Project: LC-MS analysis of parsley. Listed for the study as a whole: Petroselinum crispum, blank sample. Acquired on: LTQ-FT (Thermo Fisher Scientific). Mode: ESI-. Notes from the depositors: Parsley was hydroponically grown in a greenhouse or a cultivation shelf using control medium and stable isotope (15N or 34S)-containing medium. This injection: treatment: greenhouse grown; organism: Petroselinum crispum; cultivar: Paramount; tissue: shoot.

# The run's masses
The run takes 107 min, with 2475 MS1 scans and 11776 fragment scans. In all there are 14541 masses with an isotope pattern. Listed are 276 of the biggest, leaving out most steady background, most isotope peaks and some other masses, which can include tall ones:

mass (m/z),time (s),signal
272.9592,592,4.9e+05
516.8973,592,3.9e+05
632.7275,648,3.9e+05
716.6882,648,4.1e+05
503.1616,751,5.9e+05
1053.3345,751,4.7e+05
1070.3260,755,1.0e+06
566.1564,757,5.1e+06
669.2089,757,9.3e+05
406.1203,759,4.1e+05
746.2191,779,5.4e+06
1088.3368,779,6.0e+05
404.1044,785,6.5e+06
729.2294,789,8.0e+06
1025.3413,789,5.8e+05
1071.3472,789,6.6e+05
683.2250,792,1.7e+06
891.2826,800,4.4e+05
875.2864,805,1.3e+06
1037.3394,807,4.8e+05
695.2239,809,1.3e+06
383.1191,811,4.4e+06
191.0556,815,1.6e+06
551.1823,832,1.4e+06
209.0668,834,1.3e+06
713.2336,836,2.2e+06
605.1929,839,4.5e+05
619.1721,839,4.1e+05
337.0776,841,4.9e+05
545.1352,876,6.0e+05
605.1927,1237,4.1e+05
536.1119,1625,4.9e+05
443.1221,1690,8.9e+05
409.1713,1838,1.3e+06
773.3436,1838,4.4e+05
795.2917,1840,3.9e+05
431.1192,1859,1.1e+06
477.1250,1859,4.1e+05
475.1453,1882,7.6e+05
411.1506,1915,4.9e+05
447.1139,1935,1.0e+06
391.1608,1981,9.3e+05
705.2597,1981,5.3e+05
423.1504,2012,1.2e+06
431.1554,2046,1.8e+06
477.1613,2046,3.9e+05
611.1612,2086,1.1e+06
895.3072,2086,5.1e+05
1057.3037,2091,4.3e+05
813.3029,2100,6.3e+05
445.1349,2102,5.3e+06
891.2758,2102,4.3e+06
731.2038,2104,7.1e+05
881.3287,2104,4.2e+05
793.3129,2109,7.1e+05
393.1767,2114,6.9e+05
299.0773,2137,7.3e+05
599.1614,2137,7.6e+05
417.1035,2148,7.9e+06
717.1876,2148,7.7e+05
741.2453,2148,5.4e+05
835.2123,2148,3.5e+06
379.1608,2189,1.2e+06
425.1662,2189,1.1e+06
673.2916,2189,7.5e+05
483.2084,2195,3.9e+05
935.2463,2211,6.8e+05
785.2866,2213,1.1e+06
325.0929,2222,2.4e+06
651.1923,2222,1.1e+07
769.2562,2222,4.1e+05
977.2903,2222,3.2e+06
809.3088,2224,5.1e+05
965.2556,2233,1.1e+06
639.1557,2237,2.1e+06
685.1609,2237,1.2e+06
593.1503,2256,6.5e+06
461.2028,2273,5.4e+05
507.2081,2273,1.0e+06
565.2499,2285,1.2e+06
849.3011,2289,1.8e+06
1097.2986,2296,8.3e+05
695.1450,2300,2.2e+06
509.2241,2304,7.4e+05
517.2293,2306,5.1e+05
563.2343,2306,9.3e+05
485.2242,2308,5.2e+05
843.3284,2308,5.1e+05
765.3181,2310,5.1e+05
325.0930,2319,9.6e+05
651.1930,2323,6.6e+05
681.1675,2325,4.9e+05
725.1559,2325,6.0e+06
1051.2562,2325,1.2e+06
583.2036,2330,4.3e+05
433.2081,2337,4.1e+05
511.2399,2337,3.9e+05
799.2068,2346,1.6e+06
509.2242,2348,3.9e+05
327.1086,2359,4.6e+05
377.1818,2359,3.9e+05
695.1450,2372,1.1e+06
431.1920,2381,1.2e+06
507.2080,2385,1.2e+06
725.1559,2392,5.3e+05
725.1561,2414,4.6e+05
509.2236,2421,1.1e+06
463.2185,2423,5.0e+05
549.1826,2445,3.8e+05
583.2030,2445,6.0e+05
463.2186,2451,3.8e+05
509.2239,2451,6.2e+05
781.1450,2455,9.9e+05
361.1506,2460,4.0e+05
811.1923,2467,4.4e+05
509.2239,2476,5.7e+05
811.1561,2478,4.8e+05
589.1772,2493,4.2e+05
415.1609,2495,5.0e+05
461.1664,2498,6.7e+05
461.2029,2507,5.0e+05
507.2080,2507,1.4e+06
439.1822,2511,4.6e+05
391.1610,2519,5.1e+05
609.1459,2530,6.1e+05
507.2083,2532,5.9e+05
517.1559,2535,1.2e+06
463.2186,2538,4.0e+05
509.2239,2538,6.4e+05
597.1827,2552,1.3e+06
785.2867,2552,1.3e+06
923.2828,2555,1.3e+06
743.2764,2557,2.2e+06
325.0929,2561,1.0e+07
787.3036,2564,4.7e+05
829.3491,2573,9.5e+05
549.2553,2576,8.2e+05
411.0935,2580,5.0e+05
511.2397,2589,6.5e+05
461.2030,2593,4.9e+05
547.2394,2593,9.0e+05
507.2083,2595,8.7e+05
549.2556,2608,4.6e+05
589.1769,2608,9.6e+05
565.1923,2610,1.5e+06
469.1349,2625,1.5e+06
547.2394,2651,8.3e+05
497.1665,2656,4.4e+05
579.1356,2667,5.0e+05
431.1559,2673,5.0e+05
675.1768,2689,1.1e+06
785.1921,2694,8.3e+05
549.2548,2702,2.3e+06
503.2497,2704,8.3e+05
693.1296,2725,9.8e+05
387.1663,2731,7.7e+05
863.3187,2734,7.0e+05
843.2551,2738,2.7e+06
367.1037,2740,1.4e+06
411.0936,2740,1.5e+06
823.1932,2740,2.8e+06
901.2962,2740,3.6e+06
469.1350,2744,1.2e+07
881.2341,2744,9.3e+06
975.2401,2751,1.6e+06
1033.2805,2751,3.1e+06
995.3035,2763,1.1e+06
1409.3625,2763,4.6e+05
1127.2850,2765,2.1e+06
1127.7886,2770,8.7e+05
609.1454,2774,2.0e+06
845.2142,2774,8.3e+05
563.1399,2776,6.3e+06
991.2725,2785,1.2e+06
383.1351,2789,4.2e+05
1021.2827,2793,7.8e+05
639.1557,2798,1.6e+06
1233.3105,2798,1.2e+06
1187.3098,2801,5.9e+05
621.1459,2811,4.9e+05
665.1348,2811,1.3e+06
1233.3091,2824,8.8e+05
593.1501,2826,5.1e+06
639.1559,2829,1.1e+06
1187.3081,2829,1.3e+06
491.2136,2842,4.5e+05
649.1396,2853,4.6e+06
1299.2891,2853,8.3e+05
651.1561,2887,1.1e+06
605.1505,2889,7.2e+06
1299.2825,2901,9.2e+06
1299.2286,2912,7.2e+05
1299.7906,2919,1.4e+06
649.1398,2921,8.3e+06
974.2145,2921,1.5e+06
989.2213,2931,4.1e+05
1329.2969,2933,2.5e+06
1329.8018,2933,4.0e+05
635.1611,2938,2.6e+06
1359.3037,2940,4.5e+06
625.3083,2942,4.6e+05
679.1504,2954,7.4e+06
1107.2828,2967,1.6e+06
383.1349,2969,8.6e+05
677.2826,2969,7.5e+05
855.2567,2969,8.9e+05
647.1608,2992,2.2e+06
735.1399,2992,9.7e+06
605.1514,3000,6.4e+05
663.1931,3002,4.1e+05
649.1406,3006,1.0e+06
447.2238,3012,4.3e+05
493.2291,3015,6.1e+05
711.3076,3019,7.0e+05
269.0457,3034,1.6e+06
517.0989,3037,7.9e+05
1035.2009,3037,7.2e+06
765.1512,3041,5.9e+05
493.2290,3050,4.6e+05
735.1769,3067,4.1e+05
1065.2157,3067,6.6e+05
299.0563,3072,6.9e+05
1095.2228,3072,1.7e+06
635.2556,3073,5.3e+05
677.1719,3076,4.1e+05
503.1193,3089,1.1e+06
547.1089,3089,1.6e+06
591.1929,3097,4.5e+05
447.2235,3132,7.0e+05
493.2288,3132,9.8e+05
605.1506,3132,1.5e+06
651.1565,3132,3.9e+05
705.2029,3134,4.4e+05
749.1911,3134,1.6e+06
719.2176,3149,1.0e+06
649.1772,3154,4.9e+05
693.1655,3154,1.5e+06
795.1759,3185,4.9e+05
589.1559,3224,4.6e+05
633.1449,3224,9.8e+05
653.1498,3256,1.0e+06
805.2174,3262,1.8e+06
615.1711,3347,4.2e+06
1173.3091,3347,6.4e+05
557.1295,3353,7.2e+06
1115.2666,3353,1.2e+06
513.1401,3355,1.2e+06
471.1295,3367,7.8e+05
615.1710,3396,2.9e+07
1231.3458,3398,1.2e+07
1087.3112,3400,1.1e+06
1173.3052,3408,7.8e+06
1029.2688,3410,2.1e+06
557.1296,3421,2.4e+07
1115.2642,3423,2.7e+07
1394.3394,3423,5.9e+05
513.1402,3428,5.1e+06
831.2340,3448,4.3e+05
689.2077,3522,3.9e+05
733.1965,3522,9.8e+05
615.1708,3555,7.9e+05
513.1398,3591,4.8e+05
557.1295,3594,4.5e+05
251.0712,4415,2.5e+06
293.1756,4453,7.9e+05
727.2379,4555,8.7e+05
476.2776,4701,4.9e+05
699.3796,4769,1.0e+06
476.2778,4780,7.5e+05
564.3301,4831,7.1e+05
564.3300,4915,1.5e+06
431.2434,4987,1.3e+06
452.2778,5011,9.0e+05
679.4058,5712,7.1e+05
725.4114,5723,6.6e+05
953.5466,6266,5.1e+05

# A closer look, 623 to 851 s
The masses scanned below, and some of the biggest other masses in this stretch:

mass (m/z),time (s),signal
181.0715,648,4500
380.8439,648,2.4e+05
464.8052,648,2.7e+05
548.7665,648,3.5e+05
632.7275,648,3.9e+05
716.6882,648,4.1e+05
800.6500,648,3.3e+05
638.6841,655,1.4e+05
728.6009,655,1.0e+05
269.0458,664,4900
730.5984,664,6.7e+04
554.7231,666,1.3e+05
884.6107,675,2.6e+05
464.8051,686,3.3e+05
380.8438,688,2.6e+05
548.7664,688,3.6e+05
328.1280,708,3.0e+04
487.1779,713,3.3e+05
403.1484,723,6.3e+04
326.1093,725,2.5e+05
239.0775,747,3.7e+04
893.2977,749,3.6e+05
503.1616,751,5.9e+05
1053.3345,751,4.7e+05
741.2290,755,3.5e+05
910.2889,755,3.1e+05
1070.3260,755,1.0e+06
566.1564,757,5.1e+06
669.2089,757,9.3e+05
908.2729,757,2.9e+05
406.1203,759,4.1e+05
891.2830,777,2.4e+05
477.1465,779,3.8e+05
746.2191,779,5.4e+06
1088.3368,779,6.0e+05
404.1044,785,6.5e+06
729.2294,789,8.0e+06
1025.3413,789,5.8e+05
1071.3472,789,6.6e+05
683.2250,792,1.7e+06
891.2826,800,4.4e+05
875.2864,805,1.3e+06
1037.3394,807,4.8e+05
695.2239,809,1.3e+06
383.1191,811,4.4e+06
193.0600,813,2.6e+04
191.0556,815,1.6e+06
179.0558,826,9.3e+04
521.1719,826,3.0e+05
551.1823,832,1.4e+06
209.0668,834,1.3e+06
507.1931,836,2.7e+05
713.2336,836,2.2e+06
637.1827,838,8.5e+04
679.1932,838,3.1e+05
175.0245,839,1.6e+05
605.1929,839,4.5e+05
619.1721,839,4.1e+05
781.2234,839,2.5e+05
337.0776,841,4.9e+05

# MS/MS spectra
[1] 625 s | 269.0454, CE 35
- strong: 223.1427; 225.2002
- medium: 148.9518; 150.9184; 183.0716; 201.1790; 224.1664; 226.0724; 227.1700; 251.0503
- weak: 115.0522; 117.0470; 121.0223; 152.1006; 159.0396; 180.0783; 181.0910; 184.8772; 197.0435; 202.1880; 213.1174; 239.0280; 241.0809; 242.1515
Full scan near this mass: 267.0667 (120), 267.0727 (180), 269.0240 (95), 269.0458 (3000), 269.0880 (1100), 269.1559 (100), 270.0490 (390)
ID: Tentative composition C15H9O5-. This scan alone may not settle the call. Much of the strong signal is not assigned to this ion.

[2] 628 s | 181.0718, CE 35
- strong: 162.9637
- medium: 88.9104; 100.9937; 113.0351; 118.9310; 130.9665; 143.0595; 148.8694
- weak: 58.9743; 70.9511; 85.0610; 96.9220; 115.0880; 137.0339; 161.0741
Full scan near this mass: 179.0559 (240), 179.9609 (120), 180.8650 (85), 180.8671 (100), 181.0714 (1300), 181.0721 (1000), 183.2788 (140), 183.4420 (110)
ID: Tentative composition C6H13O6-. This scan alone may not settle the call. Much of the strong signal is not assigned to this ion.

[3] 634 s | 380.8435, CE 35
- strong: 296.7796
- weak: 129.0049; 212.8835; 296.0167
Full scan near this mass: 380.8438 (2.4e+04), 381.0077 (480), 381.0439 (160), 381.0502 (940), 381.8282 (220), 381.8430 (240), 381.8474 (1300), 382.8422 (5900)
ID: Likely inorganic or metal-containing ion.

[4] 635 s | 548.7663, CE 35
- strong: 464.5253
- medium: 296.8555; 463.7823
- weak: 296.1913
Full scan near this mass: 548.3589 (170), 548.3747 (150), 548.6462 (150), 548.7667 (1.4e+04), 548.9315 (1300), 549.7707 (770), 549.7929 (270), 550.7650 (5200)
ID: Likely inorganic or metal-containing ion.

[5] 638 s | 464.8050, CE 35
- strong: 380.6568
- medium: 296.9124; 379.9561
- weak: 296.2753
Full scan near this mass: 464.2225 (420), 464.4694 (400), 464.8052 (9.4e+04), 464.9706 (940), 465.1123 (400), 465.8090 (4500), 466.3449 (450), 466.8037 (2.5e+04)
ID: Likely inorganic or metal-containing ion.

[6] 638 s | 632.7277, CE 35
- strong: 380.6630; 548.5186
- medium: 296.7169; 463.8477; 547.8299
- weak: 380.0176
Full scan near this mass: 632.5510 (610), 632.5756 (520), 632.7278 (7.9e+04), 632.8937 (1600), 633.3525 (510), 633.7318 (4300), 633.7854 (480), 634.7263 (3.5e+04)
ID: Likely inorganic or metal-containing ion.

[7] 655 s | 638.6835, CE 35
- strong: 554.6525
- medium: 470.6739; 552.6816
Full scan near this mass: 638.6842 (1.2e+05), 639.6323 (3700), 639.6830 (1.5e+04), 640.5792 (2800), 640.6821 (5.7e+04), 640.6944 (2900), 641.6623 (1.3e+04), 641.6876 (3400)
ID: Likely inorganic or metal-containing ion.

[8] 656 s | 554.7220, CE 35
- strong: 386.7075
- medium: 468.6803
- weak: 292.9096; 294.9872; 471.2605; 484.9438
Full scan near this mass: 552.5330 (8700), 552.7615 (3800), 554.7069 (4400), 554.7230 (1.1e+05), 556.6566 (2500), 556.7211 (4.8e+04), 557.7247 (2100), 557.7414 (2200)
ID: Likely inorganic or metal-containing ion.

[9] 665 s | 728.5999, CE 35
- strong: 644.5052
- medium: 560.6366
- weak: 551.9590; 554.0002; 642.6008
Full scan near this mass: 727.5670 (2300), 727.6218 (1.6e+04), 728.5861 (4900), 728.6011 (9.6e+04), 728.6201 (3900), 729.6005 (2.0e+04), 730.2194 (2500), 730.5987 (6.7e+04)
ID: Ranked ion formulas (unconfirmed): C49H78NO3- 0.11.

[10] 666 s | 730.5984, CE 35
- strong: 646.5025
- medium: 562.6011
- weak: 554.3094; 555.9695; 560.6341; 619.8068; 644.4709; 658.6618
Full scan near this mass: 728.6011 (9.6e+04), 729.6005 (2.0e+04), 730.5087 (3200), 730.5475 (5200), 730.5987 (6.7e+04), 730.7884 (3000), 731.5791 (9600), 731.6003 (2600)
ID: Ranked ion formulas (unconfirmed): C45H80NO6- 0.22.

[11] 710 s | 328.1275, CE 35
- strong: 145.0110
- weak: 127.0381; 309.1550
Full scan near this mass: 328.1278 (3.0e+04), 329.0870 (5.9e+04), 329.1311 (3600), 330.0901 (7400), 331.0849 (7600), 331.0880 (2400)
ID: Ranked ion formulas (unconfirmed): C15H17F3N3O2- 0.10.

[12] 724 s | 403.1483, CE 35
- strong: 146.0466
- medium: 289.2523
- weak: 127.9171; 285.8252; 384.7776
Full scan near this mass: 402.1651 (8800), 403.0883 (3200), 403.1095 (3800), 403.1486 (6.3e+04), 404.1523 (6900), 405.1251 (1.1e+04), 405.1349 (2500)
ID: Ranked ion formulas (unconfirmed): C13H28N2O10P- 0.15.

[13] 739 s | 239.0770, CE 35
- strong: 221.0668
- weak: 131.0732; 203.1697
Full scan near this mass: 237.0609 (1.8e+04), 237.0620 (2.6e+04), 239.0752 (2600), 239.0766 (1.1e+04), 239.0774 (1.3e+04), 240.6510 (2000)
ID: Composition C8H15O8-; not identified further.
Annotated peaks: 221.0668: C8H13O7-

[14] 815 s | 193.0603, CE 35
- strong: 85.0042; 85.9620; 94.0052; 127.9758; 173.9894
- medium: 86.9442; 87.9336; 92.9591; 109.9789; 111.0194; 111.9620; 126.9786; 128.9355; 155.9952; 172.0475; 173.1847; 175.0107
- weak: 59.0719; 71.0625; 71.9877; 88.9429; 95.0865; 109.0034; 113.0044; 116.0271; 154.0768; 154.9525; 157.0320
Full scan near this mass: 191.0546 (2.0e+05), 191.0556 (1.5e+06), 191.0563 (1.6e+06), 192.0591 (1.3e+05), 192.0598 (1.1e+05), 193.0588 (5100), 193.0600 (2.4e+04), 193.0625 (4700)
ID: Unassigned.

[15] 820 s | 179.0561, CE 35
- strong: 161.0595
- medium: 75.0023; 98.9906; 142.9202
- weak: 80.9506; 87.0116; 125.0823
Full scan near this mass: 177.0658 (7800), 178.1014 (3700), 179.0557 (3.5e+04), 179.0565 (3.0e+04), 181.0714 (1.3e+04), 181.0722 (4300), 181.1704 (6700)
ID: Tentative composition C6H11O6-. Much of the strong signal is not assigned to this ion.

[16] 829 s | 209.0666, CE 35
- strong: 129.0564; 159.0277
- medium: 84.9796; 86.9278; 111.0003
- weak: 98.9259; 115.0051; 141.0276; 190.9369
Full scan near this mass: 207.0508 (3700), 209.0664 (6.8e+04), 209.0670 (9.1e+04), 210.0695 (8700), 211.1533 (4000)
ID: Tentative composition C7H13O7-.
Candidates for C6H12O5 [M+HCOO]-, with the chance of each: Arabino-2-deoxyhexose, OCC1OC(O)CC(O)C1O: 15%; Desoxy-inosit, OC1CC(O)C(O)C(O)C1O: 3%; none of these: 82%
Annotated peaks: 129.0564: C6H9O3-

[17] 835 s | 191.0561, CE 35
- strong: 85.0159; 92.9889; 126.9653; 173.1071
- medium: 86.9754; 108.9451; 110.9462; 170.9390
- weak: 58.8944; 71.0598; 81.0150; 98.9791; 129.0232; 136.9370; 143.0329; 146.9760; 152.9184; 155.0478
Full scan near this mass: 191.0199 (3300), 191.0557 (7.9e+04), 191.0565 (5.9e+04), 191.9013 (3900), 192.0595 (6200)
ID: Tentative composition C7H11O6-. Much of the strong signal is not assigned to this ion.

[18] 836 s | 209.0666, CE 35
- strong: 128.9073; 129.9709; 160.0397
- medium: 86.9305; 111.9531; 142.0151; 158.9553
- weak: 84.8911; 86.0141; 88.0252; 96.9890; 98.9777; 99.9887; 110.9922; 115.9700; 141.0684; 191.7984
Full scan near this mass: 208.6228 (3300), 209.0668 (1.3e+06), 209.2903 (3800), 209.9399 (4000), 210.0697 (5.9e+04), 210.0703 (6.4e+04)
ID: Tentative composition C7H13O7-. This scan alone may not settle the call. Much of the strong signal is not assigned to this ion.

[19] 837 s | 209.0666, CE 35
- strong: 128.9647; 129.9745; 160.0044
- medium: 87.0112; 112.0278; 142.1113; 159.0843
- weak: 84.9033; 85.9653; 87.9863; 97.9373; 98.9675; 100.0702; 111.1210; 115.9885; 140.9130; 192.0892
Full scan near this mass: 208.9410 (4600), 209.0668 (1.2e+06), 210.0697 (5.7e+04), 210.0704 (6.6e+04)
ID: Tentative composition C7H13O7-. This scan alone may not settle the call. Much of the strong signal is not assigned to this ion.

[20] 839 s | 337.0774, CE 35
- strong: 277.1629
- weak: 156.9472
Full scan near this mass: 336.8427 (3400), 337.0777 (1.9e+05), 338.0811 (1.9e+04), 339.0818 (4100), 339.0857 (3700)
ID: Tentative composition C12H17O11-. This scan alone may not settle the call. Much of the strong signal is not assigned to this ion.

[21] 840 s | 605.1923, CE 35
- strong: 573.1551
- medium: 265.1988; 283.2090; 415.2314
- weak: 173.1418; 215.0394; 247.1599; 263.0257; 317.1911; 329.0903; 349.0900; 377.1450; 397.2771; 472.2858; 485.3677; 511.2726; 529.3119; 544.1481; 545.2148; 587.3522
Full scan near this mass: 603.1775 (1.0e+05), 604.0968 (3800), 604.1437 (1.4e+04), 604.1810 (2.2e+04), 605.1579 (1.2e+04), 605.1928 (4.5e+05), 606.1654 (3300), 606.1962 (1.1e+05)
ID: Ranked ion formulas (unconfirmed): C27H33N4O10S- 0.17.

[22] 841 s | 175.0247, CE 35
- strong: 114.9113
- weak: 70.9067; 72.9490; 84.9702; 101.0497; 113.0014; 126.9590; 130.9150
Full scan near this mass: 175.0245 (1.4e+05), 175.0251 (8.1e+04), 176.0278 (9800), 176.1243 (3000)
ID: Likely inorganic or metal-containing ion.

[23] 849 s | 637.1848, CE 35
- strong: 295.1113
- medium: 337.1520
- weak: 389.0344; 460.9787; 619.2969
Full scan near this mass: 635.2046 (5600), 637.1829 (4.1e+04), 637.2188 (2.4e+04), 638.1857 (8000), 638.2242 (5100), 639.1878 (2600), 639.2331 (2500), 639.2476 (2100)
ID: Ranked ion formulas (unconfirmed): C21H38N2O18P- 0.14.

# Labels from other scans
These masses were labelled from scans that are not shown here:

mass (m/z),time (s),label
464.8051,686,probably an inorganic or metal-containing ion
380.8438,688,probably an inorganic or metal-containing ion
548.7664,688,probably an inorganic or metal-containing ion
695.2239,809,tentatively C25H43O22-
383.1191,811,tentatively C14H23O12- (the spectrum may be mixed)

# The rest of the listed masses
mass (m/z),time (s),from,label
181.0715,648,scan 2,tentatively C6H13O6- (the spectrum may be mixed)
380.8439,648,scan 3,probably an inorganic or metal-containing ion
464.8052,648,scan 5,probably an inorganic or metal-containing ion
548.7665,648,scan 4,probably an inorganic or metal-containing ion
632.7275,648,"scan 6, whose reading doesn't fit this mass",unknown
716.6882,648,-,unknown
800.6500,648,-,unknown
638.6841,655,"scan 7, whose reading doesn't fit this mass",unknown
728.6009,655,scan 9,unknown
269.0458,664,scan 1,tentatively C15H9O5- (the spectrum may be mixed)
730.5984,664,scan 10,unknown
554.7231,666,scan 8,probably an inorganic or metal-containing ion
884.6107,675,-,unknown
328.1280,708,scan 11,unknown
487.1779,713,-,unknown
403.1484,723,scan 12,unknown
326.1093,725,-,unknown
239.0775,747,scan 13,C8H15O8-
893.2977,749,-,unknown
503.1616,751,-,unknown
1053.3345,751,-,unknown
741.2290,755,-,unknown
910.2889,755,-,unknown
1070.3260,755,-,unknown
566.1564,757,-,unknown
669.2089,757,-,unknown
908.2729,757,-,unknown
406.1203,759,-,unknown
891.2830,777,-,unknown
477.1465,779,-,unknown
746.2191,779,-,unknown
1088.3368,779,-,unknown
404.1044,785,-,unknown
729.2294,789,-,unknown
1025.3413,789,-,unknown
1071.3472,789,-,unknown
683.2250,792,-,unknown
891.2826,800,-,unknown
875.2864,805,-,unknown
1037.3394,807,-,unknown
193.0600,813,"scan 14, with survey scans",probably an isotope peak of 191.0556
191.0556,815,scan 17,tentatively C7H11O6- (the spectrum may be mixed)
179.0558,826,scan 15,tentatively C6H11O6- (the spectrum may be mixed)
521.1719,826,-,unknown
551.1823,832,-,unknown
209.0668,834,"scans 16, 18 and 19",tentatively C7H13O7-
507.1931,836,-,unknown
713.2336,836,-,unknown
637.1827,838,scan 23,unknown
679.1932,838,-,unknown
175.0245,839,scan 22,probably an inorganic or metal-containing ion
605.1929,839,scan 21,unknown
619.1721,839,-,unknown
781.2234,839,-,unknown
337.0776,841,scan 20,tentatively C12H17O11- (the spectrum may be mixed)